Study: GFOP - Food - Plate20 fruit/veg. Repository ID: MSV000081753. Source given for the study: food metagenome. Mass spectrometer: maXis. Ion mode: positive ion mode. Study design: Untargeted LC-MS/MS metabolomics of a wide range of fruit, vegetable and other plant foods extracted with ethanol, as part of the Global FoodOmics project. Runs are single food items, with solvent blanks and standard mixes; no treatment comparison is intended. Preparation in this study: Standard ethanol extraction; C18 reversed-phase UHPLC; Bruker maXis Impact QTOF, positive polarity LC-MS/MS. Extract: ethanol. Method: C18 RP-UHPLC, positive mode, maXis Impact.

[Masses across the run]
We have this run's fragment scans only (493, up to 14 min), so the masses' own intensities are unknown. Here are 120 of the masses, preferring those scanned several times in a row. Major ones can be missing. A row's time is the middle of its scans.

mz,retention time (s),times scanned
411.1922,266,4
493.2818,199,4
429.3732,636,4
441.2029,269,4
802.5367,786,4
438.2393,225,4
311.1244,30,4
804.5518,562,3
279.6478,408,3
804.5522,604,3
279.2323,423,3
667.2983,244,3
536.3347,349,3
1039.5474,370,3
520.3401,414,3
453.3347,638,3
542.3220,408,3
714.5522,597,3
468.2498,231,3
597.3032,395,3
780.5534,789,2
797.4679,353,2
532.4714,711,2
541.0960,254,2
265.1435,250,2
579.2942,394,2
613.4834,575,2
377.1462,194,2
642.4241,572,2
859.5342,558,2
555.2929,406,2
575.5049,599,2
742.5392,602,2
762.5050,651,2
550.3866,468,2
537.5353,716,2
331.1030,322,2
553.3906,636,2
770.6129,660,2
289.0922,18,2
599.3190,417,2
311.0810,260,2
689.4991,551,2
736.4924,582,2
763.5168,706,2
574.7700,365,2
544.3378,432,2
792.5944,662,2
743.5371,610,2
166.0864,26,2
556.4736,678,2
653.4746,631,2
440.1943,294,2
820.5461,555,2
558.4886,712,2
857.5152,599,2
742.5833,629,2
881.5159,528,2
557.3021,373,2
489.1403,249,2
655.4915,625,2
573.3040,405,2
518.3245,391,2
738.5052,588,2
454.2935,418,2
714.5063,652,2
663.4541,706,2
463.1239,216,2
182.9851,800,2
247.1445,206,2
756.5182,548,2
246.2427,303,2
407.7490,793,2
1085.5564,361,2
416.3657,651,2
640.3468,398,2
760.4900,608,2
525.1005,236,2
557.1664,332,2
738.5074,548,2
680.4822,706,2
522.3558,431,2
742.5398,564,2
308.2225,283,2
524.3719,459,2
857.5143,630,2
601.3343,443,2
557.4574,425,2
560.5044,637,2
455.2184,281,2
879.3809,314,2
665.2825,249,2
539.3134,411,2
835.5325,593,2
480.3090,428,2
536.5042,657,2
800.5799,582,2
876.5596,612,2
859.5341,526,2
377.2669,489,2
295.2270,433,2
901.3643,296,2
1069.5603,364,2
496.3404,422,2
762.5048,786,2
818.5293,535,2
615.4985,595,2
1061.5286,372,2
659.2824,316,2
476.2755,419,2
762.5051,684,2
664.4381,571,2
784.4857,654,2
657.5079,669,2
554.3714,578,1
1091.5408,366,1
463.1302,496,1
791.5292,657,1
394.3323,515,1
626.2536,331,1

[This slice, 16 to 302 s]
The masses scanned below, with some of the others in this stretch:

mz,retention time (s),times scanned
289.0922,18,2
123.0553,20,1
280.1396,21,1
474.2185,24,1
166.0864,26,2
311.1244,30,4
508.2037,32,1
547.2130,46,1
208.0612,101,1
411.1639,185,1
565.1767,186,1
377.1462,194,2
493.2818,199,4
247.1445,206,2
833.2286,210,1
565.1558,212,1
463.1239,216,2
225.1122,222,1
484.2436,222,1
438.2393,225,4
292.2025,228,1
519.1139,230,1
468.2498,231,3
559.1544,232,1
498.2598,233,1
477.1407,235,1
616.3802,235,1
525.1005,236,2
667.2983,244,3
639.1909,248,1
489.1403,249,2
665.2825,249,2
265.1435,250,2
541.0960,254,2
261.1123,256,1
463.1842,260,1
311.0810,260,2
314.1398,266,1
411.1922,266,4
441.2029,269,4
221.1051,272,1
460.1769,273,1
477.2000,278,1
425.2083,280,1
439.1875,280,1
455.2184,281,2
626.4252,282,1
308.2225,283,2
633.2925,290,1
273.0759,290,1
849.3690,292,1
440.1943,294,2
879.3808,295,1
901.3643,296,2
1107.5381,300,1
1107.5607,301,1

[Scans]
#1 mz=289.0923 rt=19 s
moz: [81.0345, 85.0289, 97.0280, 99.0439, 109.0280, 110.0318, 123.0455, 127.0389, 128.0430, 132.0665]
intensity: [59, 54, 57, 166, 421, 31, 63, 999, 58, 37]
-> Ion formula C12H17O8+; adduct and structure open.
Peaks: 127.0389: C6H7O3+; 109.0280: C6H5O2+; 99.0439: C5H7O2+; 97.0280: C5H5O2+; 85.0289: C4H5O2+

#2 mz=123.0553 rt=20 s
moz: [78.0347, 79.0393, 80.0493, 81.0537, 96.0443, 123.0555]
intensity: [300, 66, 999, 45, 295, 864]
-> Best structure, with high confidence: Nicotinamide, NC(=O)c1cccnc1 (C6H6N2O, [M+H]+). Likely class: Pyridines and derivatives.
Peaks: 123.0555: precursor; 96.0443: C5H6NO+ (loss of HCN); 80.0493: C5H6N+ (loss of HNCO); 78.0347: C5H4N+ (loss of CH3NO)
Structure candidates for C6H6N2O [M+H]+, most likely first: Nicotinamide, NC(=O)c1cccnc1 91%; something else 9%

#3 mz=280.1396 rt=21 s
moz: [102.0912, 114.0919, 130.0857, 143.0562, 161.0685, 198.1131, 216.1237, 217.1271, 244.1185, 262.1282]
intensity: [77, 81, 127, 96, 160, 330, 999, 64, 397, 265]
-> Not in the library, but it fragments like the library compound (CC(C)(C)C(N)C(=O)OCC(=O)C(O)C(O)C(O)CO) offset by -14.0157 = -CH2. (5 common, 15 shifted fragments) That gives C11H21NO7 ([M+H]+). The link is tentative.
Peaks: 262.1282: C11H20NO6+ (loss of H2O); 244.1185: C11H18NO5+ (loss of 2 H2O); 216.1237: C10H18NO4+ (loss of CH2O2 + H2O); 198.1131: C10H16NO3+; 130.0857: C6H12NO2+; 114.0919: C6H12NO+; 102.0912: C5H12NO+

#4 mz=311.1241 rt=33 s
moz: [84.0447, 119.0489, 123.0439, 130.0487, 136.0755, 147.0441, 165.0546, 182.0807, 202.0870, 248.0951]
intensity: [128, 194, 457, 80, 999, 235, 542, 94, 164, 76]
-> C14H18N2O6, seen as [M+H]+. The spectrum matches Glutamyltyrosine, NC(CCC(=O)NC(Cc1ccc(O)cc1)C(=O)O)C(=O)O (MSI level 2). (Carboxylic acids and derivatives).
Peaks: 202.0870: C12H12NO2+; 182.0807: C9H12NO3+; 165.0546: C9H9O3+; 147.0441: C9H7O2+; 136.0755: C8H10NO+ tyrosine immonium; 123.0439: C7H7O2+; 119.0489: C8H7O+; 84.0447: C4H6NO+

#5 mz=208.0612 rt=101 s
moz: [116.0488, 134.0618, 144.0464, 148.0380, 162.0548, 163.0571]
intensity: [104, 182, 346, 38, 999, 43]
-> Mass differences fit CH2O2 to 162.0548. Small ions: 116.0488 C8H6N+. Formula: undetermined. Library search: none.

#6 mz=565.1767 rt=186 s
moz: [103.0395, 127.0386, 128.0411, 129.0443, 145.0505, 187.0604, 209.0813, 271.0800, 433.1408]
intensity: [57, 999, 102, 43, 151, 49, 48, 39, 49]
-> C23H33O16+; most likely C23H32O16 as [M+H]+. No structure assigned.
Peaks: 209.0813: C11H13O4+; 187.0604: C8H11O5+; 145.0505: C6H9O4+; 127.0386: C6H7O3+; 103.0395: C4H7O3+
Structure candidates for C23H32O16 [M+H]+, most likely first: Cc1occc(=O)c1OC1OC(COC(=O)CC(C)(O)CC(=O)O)C(O)C(O)C1OC1OCC(O)(CO)C1O 44%; something else 56%

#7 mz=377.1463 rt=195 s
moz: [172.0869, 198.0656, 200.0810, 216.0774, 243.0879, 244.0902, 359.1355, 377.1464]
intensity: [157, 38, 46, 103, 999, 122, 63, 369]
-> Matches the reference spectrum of Riboflavin. Formula C17H20N4O6, ion [M+H]+, structure Cc1cc2nc3c(=O)[nH]c(=O)nc-3n(CC(O)C(O)C(O)CO)c2cc1C. Regioisomers cannot be ruled out by MS2. Class: Organoheterocyclic compounds / Pteridines and derivatives.
Peaks: 377.1464: precursor; 359.1355: C17H19N4O5+ (loss of H2O); 243.0879: C12H11N4O2+; 200.0810: C11H10N3O+; 198.0656: C11H8N3O+; 172.0869: C10H10N3+

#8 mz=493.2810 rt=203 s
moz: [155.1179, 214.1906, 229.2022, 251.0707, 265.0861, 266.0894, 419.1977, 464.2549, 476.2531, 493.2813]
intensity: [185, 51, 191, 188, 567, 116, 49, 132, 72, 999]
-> Tentatively O=C1C2c3cc(ccc3OC2c2ccc(O)cc2)C2CC(O)=NCCCN1CCCCNCCCN2 or a related isomer (C28H36N4O4, [M+H]+).
Peaks: 493.2813: precursor; 476.2531: C28H34N3O4+ (loss of NH3); 464.2549: C27H34N3O4+ (loss of CH3N); 419.1977: C25H27N2O4+ (loss of C3H10N2); 265.0861: C17H13O3+; 251.0707: C16H11O3+; 229.2022: C11H25N4O+; 214.1906: C11H24N3O+; 155.1179: C8H15N2O+
Structure candidates for C28H36N4O4 [M+H]+, most likely first: O=C1C2c3cc(ccc3OC2c2ccc(O)cc2)C2CC(O)=NCCCN1CCCCNCCCN2 35%; O=C1CC2NCCCNCCCCN(CCCN1)C(=O)C=Cc1ccc(O)c(c1)Oc1ccc2cc1 12%; O=C1CC2NCCCNCCCCN(CCCN1)C(=O)C1c3c(cccc32)OC1c1ccc(O)cc1 11%; O=C1CC2NCCCCNCCCN(CCCN1)C(=O)C1c3cc2ccc3OC1c1ccc(O)cc1 6%; something else 36%

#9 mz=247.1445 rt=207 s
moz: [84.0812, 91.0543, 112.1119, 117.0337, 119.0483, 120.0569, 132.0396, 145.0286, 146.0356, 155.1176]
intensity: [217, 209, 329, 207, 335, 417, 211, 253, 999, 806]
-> Tentative formulas, best first: C14H19N2O2+, score 0.70. Assuming C14H19N2O2+: peaks explained: 155.1176 C8H15N2O+, 145.0286 C9H5O2+, 119.0483 C8H7O+, 117.0337 C8H5O+, 112.1119 C7H14N+, 91.0543 C7H7+, 84.0812 C5H10N+. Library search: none.

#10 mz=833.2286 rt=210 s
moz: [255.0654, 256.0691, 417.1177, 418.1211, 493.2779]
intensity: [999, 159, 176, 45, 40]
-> Ion formula C42H41O18+; adduct and structure open.
Peaks: 417.1177: C21H21O9+; 255.0654: C15H11O4+

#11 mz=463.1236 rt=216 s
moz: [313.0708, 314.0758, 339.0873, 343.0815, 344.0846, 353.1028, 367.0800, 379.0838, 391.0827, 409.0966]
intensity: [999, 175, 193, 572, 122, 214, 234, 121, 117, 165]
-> Ion formula C22H23O11+; adduct and structure open. Likely class: Flavonoids.
Peaks: 391.0827: C22H15O7+; 367.0800: C20H15O7+; 353.1028: C20H17O6+; 343.0815: C18H15O7+; 339.0873: C19H15O6+; 313.0708: C17H13O6+

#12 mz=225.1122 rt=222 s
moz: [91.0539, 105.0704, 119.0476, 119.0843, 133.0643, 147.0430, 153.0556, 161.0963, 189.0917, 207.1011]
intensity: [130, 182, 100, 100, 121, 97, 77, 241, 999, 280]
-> Ion formula C12H17O4+; adduct and structure open.
Peaks: 207.1011: C12H15O3+ (loss of H2O); 189.0917: C12H13O2+ (loss of 2 H2O); 161.0963: C11H13O+ (loss of CH2O2 + H2O); 133.0643: C9H9O+ (loss of C3H8O3); 105.0704: C8H9+; 91.0539: C7H7+

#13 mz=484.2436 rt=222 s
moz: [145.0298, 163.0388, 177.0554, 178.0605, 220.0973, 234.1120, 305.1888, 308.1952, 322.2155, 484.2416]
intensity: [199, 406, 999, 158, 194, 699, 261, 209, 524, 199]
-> Ion formula C26H34N3O6+; adduct and structure open.
Peaks: 484.2416: precursor; 322.2155: C22H28NO+; 234.1120: C13H16NO3+; 220.0973: C12H14NO3+; 177.0554: C10H9O3+; 163.0388: C9H7O3+

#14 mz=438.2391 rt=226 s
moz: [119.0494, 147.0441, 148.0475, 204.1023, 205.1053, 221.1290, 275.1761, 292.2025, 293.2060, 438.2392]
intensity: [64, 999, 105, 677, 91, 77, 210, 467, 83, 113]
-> [M+H]+, C25H31N3O4, O=C(C=Cc1ccc(O)cc1)NCCCCNCCCNC(=O)C=Cc1ccc(O)cc1, Dicoumaroyl Spermidine [level 2]. Compound class: Benzenoids > Benzene and substituted derivatives.
Peaks: 438.2392: precursor; 292.2025: C16H26N3O2+; 275.1761: C16H23N2O2+; 221.1290: C12H17N2O2+; 204.1023: C12H14NO2+; 147.0441: C9H7O2+ coumaroyl acylium; 119.0494: C8H7O+

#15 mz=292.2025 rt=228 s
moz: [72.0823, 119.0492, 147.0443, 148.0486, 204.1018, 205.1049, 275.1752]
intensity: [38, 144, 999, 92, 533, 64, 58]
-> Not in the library, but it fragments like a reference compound (NCCCCNCCCNC(=O)C=Cc1ccccc1) offset by +15.9949 = +O. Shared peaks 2, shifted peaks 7. So [M+H]+ of C16H25N3O2. Likely change: an extra oxygen (hydroxylated or oxidized form). Treat the relationship as a lead only.
Peaks: 275.1752: C16H23N2O2+ (loss of NH3); 204.1018: C12H14NO2+ (loss of C4H12N2); 147.0443: C9H7O2+; 119.0492: C8H7O+

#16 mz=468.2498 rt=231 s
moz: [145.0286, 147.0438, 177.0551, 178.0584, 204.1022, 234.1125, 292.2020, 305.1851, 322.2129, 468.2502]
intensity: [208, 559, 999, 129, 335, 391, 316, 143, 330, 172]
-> Tentatively COc1cc(C=CC(=O)NCCCCN(CCCN)C(=O)C=Cc2ccc(O)cc2)ccc1O or a related isomer (C26H33N3O5, [M+H]+). Likely class: Cinnamic acids and derivatives.
Peaks: 468.2502: precursor; 322.2129: C17H28N3O3+; 305.1851: C17H25N2O3+; 292.2020: C16H26N3O2+; 234.1125: C13H16NO3+; 204.1022: C12H14NO2+; 177.0551: C10H9O3+; 147.0438: C9H7O2+; 145.0286: C9H5O2+
Structure candidates for C26H33N3O5 [M+H]+, most likely first: COc1cc(C=CC(=O)NCCCCN(CCCN)C(=O)C=Cc2ccc(O)cc2)ccc1O 12%; COc1cc(C=CC(=O)NCCCCNCCCNC(=O)C=Cc2ccc(O)cc2)ccc1O 11%; COc1cc(C=CC(=O)N(CCCCN)CCCNC(=O)C=Cc2ccc(O)cc2)ccc1O 10%; COc1cc(C=CC(=O)NCCCNCCCCNC(=O)C=Cc2ccc(O)cc2)ccc1O 5%; something else 62%

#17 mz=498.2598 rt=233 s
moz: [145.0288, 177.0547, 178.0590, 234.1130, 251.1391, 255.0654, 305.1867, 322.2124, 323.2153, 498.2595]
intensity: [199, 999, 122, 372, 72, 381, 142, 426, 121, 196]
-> C27H36N3O6+; most likely C27H35N3O6 as [M+H]+. No structure assigned.
Peaks: 498.2595: precursor; 322.2124: C17H28N3O3+; 305.1867: C17H25N2O3+; 255.0654: C15H11O4+; 251.1391: C13H19N2O3+; 234.1130: C13H16NO3+; 177.0547: C10H9O3+; 145.0288: C9H5O2+
Structure candidates for C27H35N3O6 [M+H]+, most likely first: Di-feruloyl-spermidine, COc1cc(C=CC(=O)NCCCCNCCCNC(=O)C=Cc2ccc(O)c(OC)c2)ccc1O 18%; COc1cc(C=CC(=O)NCCCN(CCCCN)C(=O)C=Cc2ccc(O)c(OC)c2)ccc1O 12%; COc1cc(C=CC(=O)NCCCCN(CCCN)C(=O)C=Cc2ccc(O)c(OC)c2)ccc1O 5%; something else 65%

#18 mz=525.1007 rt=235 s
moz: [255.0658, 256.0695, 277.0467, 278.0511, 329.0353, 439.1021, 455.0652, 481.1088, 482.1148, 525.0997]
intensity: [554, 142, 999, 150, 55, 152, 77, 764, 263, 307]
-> [M+Na]+ of C24H22O12; probably Malonyldaidzin, O=C(O)CC(=O)OCC1OC(Oc2ccc3c(=O)c(-c4ccc(O)cc4)coc3c2)C(O)C(O)C1O or a near isomer.
Peaks: 525.0997: precursor; 481.1088: C23H22NaO10+ (loss of CO2); 439.1021: C23H19O9+ (loss of CH3NaO3); 277.0467: C15H10NaO4+; 255.0658: C15H11O4+
Structure candidates for C24H22O12 [M+Na]+, most likely first: Malonyldaidzin, O=C(O)CC(=O)OCC1OC(Oc2ccc3c(=O)c(-c4ccc(O)cc4)coc3c2)C(O)C(O)C1O 43%; O=C(O)CC(=O)OCC1OC(Oc2cc(O)c3c(=O)c(-c4ccccc4)coc3c2)C(O)C(O)C1O 7%; something else 50%

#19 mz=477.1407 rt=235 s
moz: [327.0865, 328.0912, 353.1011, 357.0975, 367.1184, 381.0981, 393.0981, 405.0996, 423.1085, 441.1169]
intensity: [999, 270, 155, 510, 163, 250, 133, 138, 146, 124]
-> [M+H]+ of C23H24O11; probably COc1cc(-c2cc(=O)c3c(O)c(C4OC(CO)C(O)C(O)C4O)c(OC)cc3o2)ccc1O or a near isomer.
Peaks: 441.1169: C23H21O9+ (loss of 2 H2O); 423.1085: C23H19O8+ (loss of 3 H2O); 393.0981: C22H17O7+; 381.0981: C21H17O7+; 367.1184: C21H19O6+; 357.0975: C19H17O7+; 353.1011: C20H17O6+; 327.0865: C18H15O6+

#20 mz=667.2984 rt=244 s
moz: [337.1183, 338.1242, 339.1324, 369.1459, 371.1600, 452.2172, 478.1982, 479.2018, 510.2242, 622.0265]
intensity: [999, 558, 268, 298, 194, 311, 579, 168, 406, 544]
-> C34H43N4O10+; most likely C34H42N4O10 as [M+H]+. No structure assigned. Likely class: Tetrapyrroles and derivatives.
Peaks: 510.2242: C27H32N3O7+; 478.1982: C26H28N3O6+; 452.2172: C25H30N3O5+; 371.1600: C20H23N2O5+; 369.1459: C20H21N2O5+; 339.1324: C19H19N2O4+; 338.1242: C16H20NO7+; 337.1183: C19H17N2O4+
Structure candidates for C34H42N4O10 [M+H]+, most likely first: COC(=O)C1C(=O)c2c([nH]c(CC3NC(=O)C(C)=C3CCO)c2C)C1c1[nH]c(CC2NC(=O)C(C(O)CO)=C2C)c(C)c1CCC(=O)O (in silico) 16%; something else 84%

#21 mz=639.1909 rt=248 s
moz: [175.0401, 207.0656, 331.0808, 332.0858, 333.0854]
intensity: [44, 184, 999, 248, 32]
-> Ion formula C29H35O16+; adduct and structure open. Likely class: Flavonoids.
Peaks: 331.0808: C17H15O7+; 207.0656: C11H11O4+

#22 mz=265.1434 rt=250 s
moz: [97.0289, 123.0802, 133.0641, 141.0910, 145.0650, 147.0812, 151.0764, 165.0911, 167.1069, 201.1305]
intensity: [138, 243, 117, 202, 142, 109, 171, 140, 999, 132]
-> C15H21O4+; most likely C15H20O4 as [M+H]+. No structure assigned.
Peaks: 167.1069: C10H15O2+ (loss of C5H6O2); 165.0911: C10H13O2+; 147.0812: C10H11O+; 145.0650: C10H9O+; 141.0910: C8H13O2+; 133.0641: C9H9O+; 123.0802: C8H11O+; 97.0289: C5H5O2+

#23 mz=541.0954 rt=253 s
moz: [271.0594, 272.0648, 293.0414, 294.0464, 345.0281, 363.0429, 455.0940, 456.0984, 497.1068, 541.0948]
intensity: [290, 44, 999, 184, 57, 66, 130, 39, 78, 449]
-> [M+Na]+ of C24H22O13; probably Malonylgenistin, O=C(O)CC(=O)OCC1OC(Oc2cc(O)c3c(=O)c(-c4ccc(O)cc4)coc3c2)C(O)C(O)C1O or a near isomer.
Peaks: 541.0948: precursor; 497.1068: C23H22NaO11+ (loss of CO2); 455.0940: C21H20NaO10+ (loss of C3H2O3); 293.0414: C15H10NaO5+; 271.0594: C15H11O5+
Structure candidates for C24H22O13 [M+Na]+, most likely first: Malonylgenistin, O=C(O)CC(=O)OCC1OC(Oc2cc(O)c3c(=O)c(-c4ccc(O)cc4)coc3c2)C(O)C(O)C1O 23%; O=C(O)CC(=O)OCC1OC(Oc2cc(O)c3c(=O)cc(-c4ccc(O)cc4)oc3c2)C(O)C(O)C1O 16%; something else 61%

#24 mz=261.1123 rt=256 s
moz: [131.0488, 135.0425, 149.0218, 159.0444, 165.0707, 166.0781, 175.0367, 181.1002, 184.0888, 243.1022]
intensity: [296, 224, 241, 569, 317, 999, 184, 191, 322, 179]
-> Ion formula C15H17O4+; adduct and structure open.
Peaks: 243.1022: C15H15O3+ (loss of H2O); 184.0888: C13H12O+•; 181.1002: C14H13+ (loss of CH4O4); 166.0781: C13H10+•; 165.0707: C13H9+; 159.0444: C10H7O2+; 131.0488: C9H7O+

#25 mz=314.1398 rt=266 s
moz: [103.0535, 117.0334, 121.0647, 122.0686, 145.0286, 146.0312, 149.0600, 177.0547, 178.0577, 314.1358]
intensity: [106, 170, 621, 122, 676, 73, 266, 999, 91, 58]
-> [M+H]+, C18H19NO4, COc1cc(C=CC(=O)NCCc2ccc(O)cc2)ccc1O, feruloyltyramine [level 2]. Compound class: Benzenoids / Phenols.
Peaks: 314.1358: precursor; 177.0547: C10H9O3+ feruloyl acylium; 149.0600: C9H9O2+; 145.0286: C9H5O2+; 121.0647: C8H9O+; 117.0334: C8H5O+; 103.0535: C8H7+

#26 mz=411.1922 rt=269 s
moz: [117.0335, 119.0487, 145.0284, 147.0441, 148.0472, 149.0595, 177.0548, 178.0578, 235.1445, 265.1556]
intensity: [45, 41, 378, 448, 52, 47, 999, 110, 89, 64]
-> Likely COc1cc(C=CC(=O)NCCCCNC(=O)C=Cc2ccc(O)cc2)ccc1O (C23H26N2O5, [M+H]+). Likely class: Cinnamic acids and derivatives.
Peaks: 265.1556: C14H21N2O3+; 235.1445: C13H19N2O2+; 177.0548: C10H9O3+ feruloyl acylium; 149.0595: C9H9O2+; 147.0441: C9H7O2+ coumaroyl acylium; 145.0284: C9H5O2+; 119.0487: C8H7O+; 117.0335: C8H5O+
Structure candidates for C23H26N2O5 [M+H]+, most likely first: COc1cc(C=CC(=O)NCCCCNC(=O)C=Cc2ccc(O)cc2)ccc1O 72%; Coumaroyl feruloylputrescine, COc1cc(C=CC(=O)N(CCCCN)C(=O)C=Cc2ccc(O)cc2)ccc1O 4%; something else 24%

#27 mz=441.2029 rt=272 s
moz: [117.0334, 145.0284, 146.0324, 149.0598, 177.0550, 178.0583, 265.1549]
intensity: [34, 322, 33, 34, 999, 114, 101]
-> Putatively Diferuloyl putrescine (C24H28N2O6, [M+H]+): COc1cc(C=CC(=O)NCCCCNC(=O)C=Cc2ccc(O)c(OC)c2)ccc1O No standard was run, so an isomer is possible. (Phenols).
Peaks: 265.1549: C14H21N2O3+; 177.0550: C10H9O3+ feruloyl acylium; 149.0598: C9H9O2+; 145.0284: C9H5O2+; 117.0334: C8H5O+

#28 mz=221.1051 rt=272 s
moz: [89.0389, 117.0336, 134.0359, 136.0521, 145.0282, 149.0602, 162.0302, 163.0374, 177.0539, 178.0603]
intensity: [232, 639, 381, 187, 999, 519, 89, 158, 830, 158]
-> Probably not a sample metabolite as such: calcium adduct ion, CaC6H19N3O3+.

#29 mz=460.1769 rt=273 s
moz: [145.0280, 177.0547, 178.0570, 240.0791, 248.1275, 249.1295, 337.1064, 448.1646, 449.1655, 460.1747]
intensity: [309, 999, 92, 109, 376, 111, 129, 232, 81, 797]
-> Formula: undetermined. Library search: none.

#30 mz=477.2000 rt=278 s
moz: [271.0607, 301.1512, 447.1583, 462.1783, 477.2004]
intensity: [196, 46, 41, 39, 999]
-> C25H30N2NaO6+; most likely C25H30N2O6 as [M+Na]+. No structure assigned. Likely class: Cinnamic acids and derivatives. Another ion of the same compound would help confirm this.
Peaks: 477.2004: precursor; 301.1512: C15H22N2NaO3+; 271.0607: C15H11O5+

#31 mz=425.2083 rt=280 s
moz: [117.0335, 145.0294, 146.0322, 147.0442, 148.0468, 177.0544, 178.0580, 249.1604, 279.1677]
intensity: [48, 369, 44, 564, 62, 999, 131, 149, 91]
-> C24H29N2O5+; most likely C24H28N2O5 as [M+H]+. No structure assigned. Likely class: Cinnamic acids and derivatives.
Peaks: 249.1604: C14H21N2O2+; 177.0544: C10H9O3+; 147.0442: C9H7O2+; 117.0335: C8H5O+
Structure candidates for C24H28N2O5 [M+H]+, most likely first: COc1cc(C=CC(=O)NCCCCCNC(=O)C=Cc2ccc(O)cc2)ccc1O (in silico) 22%; something else 78%

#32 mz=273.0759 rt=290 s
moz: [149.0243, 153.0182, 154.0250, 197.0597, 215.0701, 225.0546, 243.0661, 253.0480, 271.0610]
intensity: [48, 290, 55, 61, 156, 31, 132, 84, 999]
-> C15H13O5+; most likely C15H12O5 as [M+H]+. No structure assigned.

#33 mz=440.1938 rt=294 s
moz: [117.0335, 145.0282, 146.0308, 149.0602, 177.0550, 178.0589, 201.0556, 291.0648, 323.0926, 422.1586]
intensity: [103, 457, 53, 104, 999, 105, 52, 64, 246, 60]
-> Reads as metal adduct ion.

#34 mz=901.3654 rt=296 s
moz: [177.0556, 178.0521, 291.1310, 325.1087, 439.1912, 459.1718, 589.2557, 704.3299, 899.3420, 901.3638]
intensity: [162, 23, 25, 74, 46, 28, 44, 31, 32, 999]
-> Ion formula probably C48H54N4NaO12+. Another ion of the same compound would help confirm this.
Peaks: 901.3638: precursor; 325.1087: C20H13N4O+; 177.0556: C10H9O3+

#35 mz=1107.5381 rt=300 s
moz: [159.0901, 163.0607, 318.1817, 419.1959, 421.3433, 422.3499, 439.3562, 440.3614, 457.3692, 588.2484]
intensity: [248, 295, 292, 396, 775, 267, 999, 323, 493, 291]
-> Ion formula probably C54H84NaO22+. The call may need more than this one scan.
Peaks: 457.3692: C30H49O3+; 422.3499: C28H47NaO+•; 421.3433: C28H46NaO+; 318.1817: C19H26O4+•; 163.0607: C6H11O5+
Structure candidates for C54H84O22 [M+Na]+, most likely first: CC1=C(O)C(=O)CC(OC2CC(C)(C)CC3C4=CCC5C6(C)CCC(OC7OC(C(=O)O)C(O)C(O)C7OC7OC(CO)C(O)C(O)C7OC7OC(CO)C(O)C(O)C7O)C(C)(CO)C6CCC5(C)C4(C)CCC23C)O1 11%; CC1=C(O)C(=O)CC(OC23CCC(C)(C)CC2C2=CCC4C5(C)CCC(OC6OC(C(=O)O)C(O)C(O)C6OC6OC(CO)C(O)C(O)C6OC6OC(CO)C(O)C(O)C6O)C(C)(CO)C5CCC4(C)C2(C)CC3C)O1 4%; something else 85%

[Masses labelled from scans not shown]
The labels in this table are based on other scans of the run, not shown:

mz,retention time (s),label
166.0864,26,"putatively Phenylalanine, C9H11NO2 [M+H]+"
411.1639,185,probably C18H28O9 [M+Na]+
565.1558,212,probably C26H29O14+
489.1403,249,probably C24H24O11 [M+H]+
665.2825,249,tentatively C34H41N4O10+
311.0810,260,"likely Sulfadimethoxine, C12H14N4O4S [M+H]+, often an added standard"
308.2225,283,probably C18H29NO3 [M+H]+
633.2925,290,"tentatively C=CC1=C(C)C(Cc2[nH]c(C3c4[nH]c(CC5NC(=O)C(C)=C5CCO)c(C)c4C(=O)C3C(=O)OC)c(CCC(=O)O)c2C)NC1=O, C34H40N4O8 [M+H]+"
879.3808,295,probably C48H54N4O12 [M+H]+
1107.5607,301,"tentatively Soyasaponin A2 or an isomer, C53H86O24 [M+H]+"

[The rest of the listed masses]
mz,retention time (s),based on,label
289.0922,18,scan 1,C12H17O8+
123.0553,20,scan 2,"Nicotinamide, C6H6N2O [M+H]+"
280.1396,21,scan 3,probably C11H21NO7 [M+H]+
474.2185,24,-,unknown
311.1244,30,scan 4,"putatively Glutamyltyrosine, C14H18N2O6 [M+H]+"
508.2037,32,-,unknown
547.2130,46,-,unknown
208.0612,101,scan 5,unknown
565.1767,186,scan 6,probably C23H32O16 [M+H]+
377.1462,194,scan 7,"putatively Riboflavin, C17H20N4O6 [M+H]+"
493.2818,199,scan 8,"tentatively O=C1C2c3cc(ccc3OC2c2ccc(O)cc2)C2CC(O)=NCCCN1CCCCNCCCN2 or an isomer, C28H36N4O4 [M+H]+"
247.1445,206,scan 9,unknown
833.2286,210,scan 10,C42H41O18+
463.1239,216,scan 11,C22H23O11+
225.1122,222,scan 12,C12H17O4+
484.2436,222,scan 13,C26H34N3O6+
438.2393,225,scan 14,"putatively Dicoumaroyl Spermidine, C25H31N3O4 [M+H]+"
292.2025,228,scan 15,probably C16H25N3O2 [M+H]+
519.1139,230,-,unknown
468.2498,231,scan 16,"tentatively COc1cc(C=CC(=O)NCCCCN(CCCN)C(=O)C=Cc2ccc(O)cc2)ccc1O or an isomer, C26H33N3O5 [M+H]+"
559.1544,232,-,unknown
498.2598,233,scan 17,probably C27H35N3O6 [M+H]+
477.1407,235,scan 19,"likely COc1cc(-c2cc(=O)c3c(O)c(C4OC(CO)C(O)C(O)C4O)c(OC)cc3o2)ccc1O or an isomer, C23H24O11 [M+H]+"
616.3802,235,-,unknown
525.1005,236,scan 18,"likely Malonyldaidzin or an isomer, C24H22O12 [M+Na]+"
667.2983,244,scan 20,probably C34H42N4O10 [M+H]+
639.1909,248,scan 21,C29H35O16+
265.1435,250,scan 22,probably C15H20O4 [M+H]+
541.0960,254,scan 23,"likely Malonylgenistin or an isomer, C24H22O13 [M+Na]+"
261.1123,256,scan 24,C15H17O4+
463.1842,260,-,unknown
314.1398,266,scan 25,"putatively feruloyltyramine, C18H19NO4 [M+H]+"
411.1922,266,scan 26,"likely COc1cc(C=CC(=O)NCCCCNC(=O)C=Cc2ccc(O)cc2)ccc1O, C23H26N2O5 [M+H]+"
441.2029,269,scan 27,"putatively Diferuloyl putrescine, C24H28N2O6 [M+H]+"
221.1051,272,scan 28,probably a calcium adduct ion
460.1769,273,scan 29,unknown
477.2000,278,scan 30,probably C25H30N2O6 [M+Na]+
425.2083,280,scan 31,probably C24H28N2O5 [M+H]+
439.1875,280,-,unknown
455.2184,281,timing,probably [M+H]+ of the molecule that gives 477.2000 (C25H30N2O6)
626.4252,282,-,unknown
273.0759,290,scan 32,probably C15H12O5 [M+H]+
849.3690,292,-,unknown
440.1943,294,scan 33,probably a metal adduct ion
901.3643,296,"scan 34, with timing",probably [M+Na]+ of the molecule that gives 879.3808 (C48H54N4O12)
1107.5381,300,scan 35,tentatively C54H84NaO22+

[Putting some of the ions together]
- At 278 s, 2 masses probably come from one molecule, C25H30N2O6: 477.2000 [M+Na]+ and 455.2184 [M+H]+.
- At 295 s, 2 masses probably come from one molecule, C48H54N4O12: 879.3808 [M+H]+ and 901.3643 [M+Na]+.